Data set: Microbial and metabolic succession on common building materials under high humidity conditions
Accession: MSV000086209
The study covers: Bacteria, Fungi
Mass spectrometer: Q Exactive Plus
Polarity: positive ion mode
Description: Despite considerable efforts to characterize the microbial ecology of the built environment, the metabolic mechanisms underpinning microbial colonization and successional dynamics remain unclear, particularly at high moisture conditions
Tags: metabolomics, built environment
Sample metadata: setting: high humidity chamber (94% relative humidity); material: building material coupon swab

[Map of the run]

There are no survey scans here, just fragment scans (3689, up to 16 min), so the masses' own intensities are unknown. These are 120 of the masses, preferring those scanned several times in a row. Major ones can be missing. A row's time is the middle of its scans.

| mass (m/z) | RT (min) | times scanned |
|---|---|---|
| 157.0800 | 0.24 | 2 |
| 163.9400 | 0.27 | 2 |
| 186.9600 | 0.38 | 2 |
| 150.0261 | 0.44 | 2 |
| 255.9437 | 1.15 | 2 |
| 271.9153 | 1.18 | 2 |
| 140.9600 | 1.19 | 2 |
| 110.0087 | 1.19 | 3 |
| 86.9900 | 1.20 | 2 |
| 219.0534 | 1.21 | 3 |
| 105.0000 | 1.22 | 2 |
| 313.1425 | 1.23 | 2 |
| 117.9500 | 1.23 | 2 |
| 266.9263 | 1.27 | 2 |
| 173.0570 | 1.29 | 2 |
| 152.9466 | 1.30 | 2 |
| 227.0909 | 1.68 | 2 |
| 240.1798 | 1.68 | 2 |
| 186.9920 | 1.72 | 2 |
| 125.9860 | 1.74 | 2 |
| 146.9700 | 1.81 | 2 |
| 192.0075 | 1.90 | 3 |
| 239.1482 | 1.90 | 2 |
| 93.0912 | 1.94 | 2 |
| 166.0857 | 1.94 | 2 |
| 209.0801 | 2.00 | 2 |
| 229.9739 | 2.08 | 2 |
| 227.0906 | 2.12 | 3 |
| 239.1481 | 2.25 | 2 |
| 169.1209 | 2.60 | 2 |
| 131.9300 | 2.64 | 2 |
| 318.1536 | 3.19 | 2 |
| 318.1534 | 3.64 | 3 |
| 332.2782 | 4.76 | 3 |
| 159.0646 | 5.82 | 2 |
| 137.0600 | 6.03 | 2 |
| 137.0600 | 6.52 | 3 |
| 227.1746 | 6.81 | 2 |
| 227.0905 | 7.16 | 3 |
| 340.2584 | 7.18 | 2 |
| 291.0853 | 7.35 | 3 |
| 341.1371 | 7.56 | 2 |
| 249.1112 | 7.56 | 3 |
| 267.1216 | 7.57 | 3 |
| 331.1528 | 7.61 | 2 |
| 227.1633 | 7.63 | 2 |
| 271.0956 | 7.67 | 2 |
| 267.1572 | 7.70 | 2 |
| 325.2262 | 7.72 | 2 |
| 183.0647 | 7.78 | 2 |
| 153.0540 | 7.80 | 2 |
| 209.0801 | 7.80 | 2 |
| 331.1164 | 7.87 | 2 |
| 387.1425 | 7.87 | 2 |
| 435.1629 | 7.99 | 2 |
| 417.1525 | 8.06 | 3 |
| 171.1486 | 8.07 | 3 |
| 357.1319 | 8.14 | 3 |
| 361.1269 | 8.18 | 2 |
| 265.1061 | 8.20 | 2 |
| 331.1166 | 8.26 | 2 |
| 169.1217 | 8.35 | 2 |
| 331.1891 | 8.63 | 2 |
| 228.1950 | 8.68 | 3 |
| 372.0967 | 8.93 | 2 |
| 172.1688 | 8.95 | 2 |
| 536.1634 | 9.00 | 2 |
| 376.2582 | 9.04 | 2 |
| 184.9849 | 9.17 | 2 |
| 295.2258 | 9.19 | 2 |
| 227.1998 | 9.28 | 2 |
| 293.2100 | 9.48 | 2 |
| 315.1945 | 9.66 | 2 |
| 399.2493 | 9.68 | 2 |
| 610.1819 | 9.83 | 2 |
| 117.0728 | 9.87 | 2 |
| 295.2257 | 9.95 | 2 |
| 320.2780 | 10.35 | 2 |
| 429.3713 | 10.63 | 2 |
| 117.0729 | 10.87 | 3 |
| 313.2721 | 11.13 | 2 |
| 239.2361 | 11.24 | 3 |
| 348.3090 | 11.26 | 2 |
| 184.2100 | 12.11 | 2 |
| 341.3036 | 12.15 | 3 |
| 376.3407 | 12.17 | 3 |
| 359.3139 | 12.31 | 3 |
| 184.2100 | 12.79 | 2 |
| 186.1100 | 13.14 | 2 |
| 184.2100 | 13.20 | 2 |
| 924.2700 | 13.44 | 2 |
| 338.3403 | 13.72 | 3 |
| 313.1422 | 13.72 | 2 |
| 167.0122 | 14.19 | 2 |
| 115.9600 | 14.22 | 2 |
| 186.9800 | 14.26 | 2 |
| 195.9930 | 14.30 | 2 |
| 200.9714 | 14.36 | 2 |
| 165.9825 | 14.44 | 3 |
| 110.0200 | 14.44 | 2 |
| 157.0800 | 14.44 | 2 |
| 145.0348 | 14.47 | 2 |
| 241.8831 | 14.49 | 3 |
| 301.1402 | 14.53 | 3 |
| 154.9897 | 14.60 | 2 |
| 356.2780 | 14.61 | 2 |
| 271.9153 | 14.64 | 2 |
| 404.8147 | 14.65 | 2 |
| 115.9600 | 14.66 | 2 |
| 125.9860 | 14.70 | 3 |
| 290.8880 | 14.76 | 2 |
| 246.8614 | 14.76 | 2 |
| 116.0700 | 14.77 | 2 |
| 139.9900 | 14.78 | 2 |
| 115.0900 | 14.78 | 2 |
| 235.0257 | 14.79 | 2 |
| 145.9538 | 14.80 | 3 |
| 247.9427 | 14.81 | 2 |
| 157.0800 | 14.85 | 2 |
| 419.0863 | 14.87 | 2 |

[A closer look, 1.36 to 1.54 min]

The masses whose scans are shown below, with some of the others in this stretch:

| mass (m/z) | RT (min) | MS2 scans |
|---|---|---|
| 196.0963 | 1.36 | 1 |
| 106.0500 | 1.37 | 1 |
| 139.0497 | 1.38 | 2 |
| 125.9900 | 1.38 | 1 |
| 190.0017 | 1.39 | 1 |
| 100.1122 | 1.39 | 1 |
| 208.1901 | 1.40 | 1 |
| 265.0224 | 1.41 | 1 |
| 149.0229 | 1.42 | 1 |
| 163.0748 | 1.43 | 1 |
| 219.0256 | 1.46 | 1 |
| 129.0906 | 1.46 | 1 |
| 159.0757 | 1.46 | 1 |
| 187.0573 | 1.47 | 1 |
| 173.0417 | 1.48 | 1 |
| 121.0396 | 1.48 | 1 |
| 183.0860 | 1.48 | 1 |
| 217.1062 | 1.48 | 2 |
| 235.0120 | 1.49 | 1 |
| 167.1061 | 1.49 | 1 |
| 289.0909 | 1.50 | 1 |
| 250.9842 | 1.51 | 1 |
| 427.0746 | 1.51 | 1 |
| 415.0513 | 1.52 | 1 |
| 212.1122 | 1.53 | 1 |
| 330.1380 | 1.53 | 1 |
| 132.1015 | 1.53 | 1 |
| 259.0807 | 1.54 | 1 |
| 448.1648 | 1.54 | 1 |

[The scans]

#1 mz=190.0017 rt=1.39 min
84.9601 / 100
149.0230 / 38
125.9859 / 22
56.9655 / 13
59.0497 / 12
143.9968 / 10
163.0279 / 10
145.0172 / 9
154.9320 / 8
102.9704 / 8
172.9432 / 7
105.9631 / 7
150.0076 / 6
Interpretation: Probably not a sample metabolite as such: calcium adduct ion, CaC4H8NO5+.

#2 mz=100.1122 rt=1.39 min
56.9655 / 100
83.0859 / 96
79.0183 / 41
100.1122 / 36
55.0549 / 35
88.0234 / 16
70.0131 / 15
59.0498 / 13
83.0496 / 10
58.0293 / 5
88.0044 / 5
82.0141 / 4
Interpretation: Composition C6H14N+; not identified further.

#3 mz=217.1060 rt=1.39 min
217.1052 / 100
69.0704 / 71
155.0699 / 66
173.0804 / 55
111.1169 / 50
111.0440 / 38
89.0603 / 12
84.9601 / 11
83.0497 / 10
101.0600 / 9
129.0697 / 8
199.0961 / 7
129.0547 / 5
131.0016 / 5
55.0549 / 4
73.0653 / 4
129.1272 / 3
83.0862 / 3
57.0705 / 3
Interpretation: Ion C10H17O5+, likely [M+H]+ of C10H16O5; structure open.
Peaks: 217.1052 = C10H17O5+ precursor | 199.0961 = C10H15O4+ (H2O lost) | 173.0804 = C8H13O4+ (C2H4O lost) | 155.0699 = C8H11O3+ (C2H6O2 lost) | 129.1272 = C8H17O+ (C2O4 lost) | 129.0547 = C6H9O3+ (C4H8O2 lost) | 111.1169 = C8H15+ | 111.0440 = C6H7O2+ | 101.0600 = C5H9O2+ | 89.0603 = C4H9O2+ | 83.0862 = C6H11+ | 83.0497 = C5H7O+ | 73.0653 = C4H9O+ | 69.0704 = C5H9+ | 57.0705 = C4H9+ | 55.0549 = C4H7+

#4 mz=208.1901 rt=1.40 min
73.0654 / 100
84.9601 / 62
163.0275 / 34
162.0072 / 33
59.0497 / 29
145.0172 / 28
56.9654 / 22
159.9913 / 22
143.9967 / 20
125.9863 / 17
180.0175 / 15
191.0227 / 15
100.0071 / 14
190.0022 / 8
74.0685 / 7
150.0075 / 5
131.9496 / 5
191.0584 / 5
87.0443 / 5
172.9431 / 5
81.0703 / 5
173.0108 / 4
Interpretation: Ion C10H26NO3+, likely [M+NH4]+ of C10H22O3; structure open. Much of the strong signal is not assigned to this ion.

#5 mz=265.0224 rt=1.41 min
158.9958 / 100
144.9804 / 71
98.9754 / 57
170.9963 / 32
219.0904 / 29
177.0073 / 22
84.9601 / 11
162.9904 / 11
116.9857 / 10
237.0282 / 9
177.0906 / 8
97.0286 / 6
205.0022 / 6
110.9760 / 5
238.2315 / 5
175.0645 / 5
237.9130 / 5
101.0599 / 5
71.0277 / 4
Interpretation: Probably not a sample metabolite as such: calcium adduct ion, CaC7H13O8+.

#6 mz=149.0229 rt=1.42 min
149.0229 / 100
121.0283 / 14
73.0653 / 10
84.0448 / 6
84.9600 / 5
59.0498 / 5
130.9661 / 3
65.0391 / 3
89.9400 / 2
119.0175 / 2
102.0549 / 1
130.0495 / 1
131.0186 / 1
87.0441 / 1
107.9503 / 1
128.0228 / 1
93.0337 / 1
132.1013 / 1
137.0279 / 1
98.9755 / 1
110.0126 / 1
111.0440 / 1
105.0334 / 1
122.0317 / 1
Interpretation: Composition C8H5O3+; not identified further.

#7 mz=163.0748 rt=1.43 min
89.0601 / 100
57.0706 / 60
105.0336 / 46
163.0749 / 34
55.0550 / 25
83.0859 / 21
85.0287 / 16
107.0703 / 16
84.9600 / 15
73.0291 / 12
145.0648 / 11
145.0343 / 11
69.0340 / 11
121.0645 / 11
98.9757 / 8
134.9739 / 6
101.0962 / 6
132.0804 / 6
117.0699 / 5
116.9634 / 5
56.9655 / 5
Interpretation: Composition C10H11O2+; not identified further.

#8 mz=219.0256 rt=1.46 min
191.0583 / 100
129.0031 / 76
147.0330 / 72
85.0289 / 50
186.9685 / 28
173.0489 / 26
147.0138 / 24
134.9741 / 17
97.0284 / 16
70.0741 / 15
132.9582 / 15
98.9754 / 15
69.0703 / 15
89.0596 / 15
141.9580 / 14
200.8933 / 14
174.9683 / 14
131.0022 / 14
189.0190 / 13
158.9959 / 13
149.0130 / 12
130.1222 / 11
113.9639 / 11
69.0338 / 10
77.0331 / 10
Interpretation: Ion C6H12KO6+, likely [M+K]+ of C6H12O6; structure open. Much of the strong signal is not assigned to this ion.

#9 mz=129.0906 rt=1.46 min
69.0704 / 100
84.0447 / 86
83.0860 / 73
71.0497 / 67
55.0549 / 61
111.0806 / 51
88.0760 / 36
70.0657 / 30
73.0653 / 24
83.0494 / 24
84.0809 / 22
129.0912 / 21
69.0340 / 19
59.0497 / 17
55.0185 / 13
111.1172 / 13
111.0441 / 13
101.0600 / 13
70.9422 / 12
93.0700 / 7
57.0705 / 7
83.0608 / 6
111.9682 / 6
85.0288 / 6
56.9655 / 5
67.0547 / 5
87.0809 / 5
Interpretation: Mass differences fit H2O to 111.0806, CH2O2 to 83.0860, C2H6O to 83.0494, C2H4O2 to 69.0704. Low-mass fragments fit 101.0600 C5H9O2+, 88.0760 C4H10NO+, 87.0809 C5H11O+, 85.0288 C4H5O2+, 84.0809 C5H10N+, 84.0447 C4H6NO+, 83.0860 C6H11+, 83.0608 C4H7N2+, 83.0494 C5H7O+, 73.0653 C4H9O+, 71.0497 C4H7O+, 70.0657 C4H8N+, 69.0704 C5H9+, 69.0340 C4H5O+, 67.0547 C5H7+, 59.0497 C3H7O+, 57.0705 C4H9+, 55.0549 C4H7+, 55.0185 C3H3O+.

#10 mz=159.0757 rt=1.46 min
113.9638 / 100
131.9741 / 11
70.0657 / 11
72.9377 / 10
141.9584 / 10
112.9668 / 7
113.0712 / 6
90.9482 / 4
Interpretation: Best ion formula, uncertain: C6H11N2O3+. Much of the strong signal is not assigned to this ion.

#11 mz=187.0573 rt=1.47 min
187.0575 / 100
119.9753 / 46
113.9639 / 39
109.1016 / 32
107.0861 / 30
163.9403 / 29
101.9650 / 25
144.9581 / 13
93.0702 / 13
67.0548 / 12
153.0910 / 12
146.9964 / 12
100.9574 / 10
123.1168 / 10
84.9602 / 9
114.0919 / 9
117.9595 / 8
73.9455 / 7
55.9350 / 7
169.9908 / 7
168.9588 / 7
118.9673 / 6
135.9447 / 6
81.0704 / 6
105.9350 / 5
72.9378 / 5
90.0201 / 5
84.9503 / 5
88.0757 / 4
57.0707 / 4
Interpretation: Best ion formula, uncertain: C6H12NaO5+. This ion alone may not settle the call. Much of the strong signal is not assigned to this ion.

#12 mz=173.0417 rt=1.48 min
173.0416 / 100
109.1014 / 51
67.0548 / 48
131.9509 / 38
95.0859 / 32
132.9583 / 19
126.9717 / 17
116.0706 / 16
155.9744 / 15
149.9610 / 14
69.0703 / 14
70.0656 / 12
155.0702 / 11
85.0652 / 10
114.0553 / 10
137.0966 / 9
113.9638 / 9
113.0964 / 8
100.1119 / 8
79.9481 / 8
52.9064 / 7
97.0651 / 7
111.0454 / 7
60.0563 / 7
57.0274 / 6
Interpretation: No confident match or formula.

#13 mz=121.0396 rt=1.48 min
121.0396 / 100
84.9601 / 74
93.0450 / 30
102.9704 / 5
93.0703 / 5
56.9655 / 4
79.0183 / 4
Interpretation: Best ion formula, uncertain: C6H5N2O+.

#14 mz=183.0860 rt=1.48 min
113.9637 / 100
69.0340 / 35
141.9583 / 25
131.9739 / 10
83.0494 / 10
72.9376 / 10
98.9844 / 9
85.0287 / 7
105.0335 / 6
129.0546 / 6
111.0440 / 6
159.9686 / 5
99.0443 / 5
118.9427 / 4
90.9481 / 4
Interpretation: Composition C6H15O6+; not identified further. Much of the strong signal is not assigned to this ion.

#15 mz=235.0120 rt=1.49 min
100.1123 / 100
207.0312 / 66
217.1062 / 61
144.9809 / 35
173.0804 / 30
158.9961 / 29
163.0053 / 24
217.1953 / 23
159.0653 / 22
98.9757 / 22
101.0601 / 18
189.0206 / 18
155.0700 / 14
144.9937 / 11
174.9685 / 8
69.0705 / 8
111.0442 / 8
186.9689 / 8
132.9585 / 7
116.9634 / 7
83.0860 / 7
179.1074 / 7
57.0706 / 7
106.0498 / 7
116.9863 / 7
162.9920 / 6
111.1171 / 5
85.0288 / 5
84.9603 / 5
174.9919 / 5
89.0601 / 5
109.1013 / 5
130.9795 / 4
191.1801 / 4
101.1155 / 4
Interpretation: Probably not a sample metabolite as such: calcium adduct ion, CaC7H10NO4Na+.

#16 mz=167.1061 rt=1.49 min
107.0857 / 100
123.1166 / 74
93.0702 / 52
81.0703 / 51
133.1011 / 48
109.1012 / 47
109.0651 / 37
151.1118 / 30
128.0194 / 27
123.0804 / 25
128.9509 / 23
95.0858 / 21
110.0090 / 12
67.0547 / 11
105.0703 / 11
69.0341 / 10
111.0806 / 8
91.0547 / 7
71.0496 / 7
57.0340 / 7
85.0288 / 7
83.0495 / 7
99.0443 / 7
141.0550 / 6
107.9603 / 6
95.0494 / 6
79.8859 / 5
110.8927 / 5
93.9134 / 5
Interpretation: Ion C10H15O2+, likely [M+H]+ of C10H14O2; structure open.
Peaks: 123.1166 = C9H15+ (CO2 lost) | 123.0804 = C8H11O+ (C2H4O lost) | 111.0806 = C7H11O+ (C3H4O lost) | 109.1012 = C8H13+ (C2H2O2 lost) | 109.0651 = C7H9O+ (C3H6O lost) | 107.0857 = C8H11+ (C2H4O2 lost) | 105.0703 = C8H9+ (C2H6O2 lost) | 99.0443 = C5H7O2+ (C5H8 lost) | 95.0858 = C7H11+ (C3H4O2 lost) | 95.0494 = C6H7O+ (C4H8O lost) | 93.0702 = C7H9+ (C3H6O2 lost) | 91.0547 = C7H7+ (C3H8O2 lost) | 85.0288 = C4H5O2+ (C6H10 lost) | 83.0495 = C5H7O+ (C5H8O lost) | 81.0703 = C6H9+ (C4H6O2 lost) | 71.0496 = C4H7O+ (C6H8O lost) | 69.0341 = C4H5O+ (C6H10O lost) | 67.0547 = C5H7+ | 57.0340 = C3H5O+
Possible structures for C10H14O2 [M+H]+ (probability): Nepetalactone, CC1=COC(=O)C2C(C)CCC12 0.07 | Wine lactone, CC1=CC2OC(=O)C(C)C2CC1 0.04 | something else 0.89

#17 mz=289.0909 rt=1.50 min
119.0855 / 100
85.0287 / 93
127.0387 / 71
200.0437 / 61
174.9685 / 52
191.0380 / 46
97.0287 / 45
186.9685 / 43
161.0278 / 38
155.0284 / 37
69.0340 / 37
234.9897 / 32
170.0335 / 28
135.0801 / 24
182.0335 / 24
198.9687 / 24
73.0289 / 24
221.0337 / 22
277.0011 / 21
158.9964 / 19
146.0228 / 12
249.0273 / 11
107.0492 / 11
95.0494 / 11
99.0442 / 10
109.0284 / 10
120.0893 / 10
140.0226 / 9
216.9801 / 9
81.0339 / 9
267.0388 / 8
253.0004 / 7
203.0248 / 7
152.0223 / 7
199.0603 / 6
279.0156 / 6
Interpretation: Best ion formula, uncertain: C12H17O8+. A better scan would help confirm this.

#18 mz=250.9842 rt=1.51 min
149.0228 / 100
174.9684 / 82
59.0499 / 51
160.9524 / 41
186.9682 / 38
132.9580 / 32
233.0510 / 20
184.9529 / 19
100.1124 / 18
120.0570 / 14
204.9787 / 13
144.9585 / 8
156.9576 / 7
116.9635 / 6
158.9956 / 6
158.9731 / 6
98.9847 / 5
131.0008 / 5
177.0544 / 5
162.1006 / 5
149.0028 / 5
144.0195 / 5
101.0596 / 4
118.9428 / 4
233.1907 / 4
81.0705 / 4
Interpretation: Mass differences fit CH2O2 to 204.9787, CH2O2 + H2O to 186.9682.

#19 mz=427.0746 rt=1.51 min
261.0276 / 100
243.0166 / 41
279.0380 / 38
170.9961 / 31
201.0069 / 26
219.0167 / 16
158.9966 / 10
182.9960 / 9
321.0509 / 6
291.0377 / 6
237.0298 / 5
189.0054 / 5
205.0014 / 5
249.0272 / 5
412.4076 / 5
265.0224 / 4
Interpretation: Likely metal adduct ion.

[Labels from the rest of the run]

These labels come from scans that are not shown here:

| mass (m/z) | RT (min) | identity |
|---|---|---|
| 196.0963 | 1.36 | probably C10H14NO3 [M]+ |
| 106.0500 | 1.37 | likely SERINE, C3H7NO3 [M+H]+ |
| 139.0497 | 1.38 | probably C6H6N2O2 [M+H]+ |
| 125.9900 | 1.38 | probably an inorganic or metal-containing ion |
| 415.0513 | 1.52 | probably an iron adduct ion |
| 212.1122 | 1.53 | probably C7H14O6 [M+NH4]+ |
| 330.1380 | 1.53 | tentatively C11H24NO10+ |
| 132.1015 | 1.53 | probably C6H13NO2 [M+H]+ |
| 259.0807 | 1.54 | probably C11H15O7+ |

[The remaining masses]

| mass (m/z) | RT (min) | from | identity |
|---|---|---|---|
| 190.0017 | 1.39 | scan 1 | probably a calcium adduct ion |
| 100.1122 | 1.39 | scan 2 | probably C6H14N+ |
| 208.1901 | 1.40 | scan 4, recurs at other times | probably C10H22O3 [M+NH4]+ (the spectrum may be mixed) (perhaps background, or a peak's tail) |
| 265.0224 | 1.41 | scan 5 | probably a calcium adduct ion |
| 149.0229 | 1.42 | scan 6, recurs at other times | probably C8H5O3+ (perhaps background, or a peak's tail) |
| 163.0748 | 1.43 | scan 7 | probably C10H11O2+ |
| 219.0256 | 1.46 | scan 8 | probably C6H12O6 [M+K]+ (the spectrum may be mixed) |
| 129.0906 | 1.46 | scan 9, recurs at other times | unknown (perhaps background, or a peak's tail) |
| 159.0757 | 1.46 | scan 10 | tentatively C6H11N2O3+ (the spectrum may be mixed) |
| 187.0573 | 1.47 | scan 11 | tentatively C6H12NaO5+ (the spectrum may be mixed) |
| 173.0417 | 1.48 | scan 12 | unknown |
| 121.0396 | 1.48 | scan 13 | tentatively C6H5N2O+ |
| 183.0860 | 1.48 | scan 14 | probably C6H15O6+ (the spectrum may be mixed) |
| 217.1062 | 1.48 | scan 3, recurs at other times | probably C10H16O5 [M+H]+ (perhaps background, or a peak's tail) |
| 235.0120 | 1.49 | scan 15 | probably a calcium adduct ion |
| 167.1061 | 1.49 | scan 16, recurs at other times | probably C10H14O2 [M+H]+ (perhaps background, or a peak's tail) |
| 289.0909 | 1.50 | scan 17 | tentatively C12H17O8+ |
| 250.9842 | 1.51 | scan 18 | unknown |
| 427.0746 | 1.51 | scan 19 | probably a metal adduct ion |
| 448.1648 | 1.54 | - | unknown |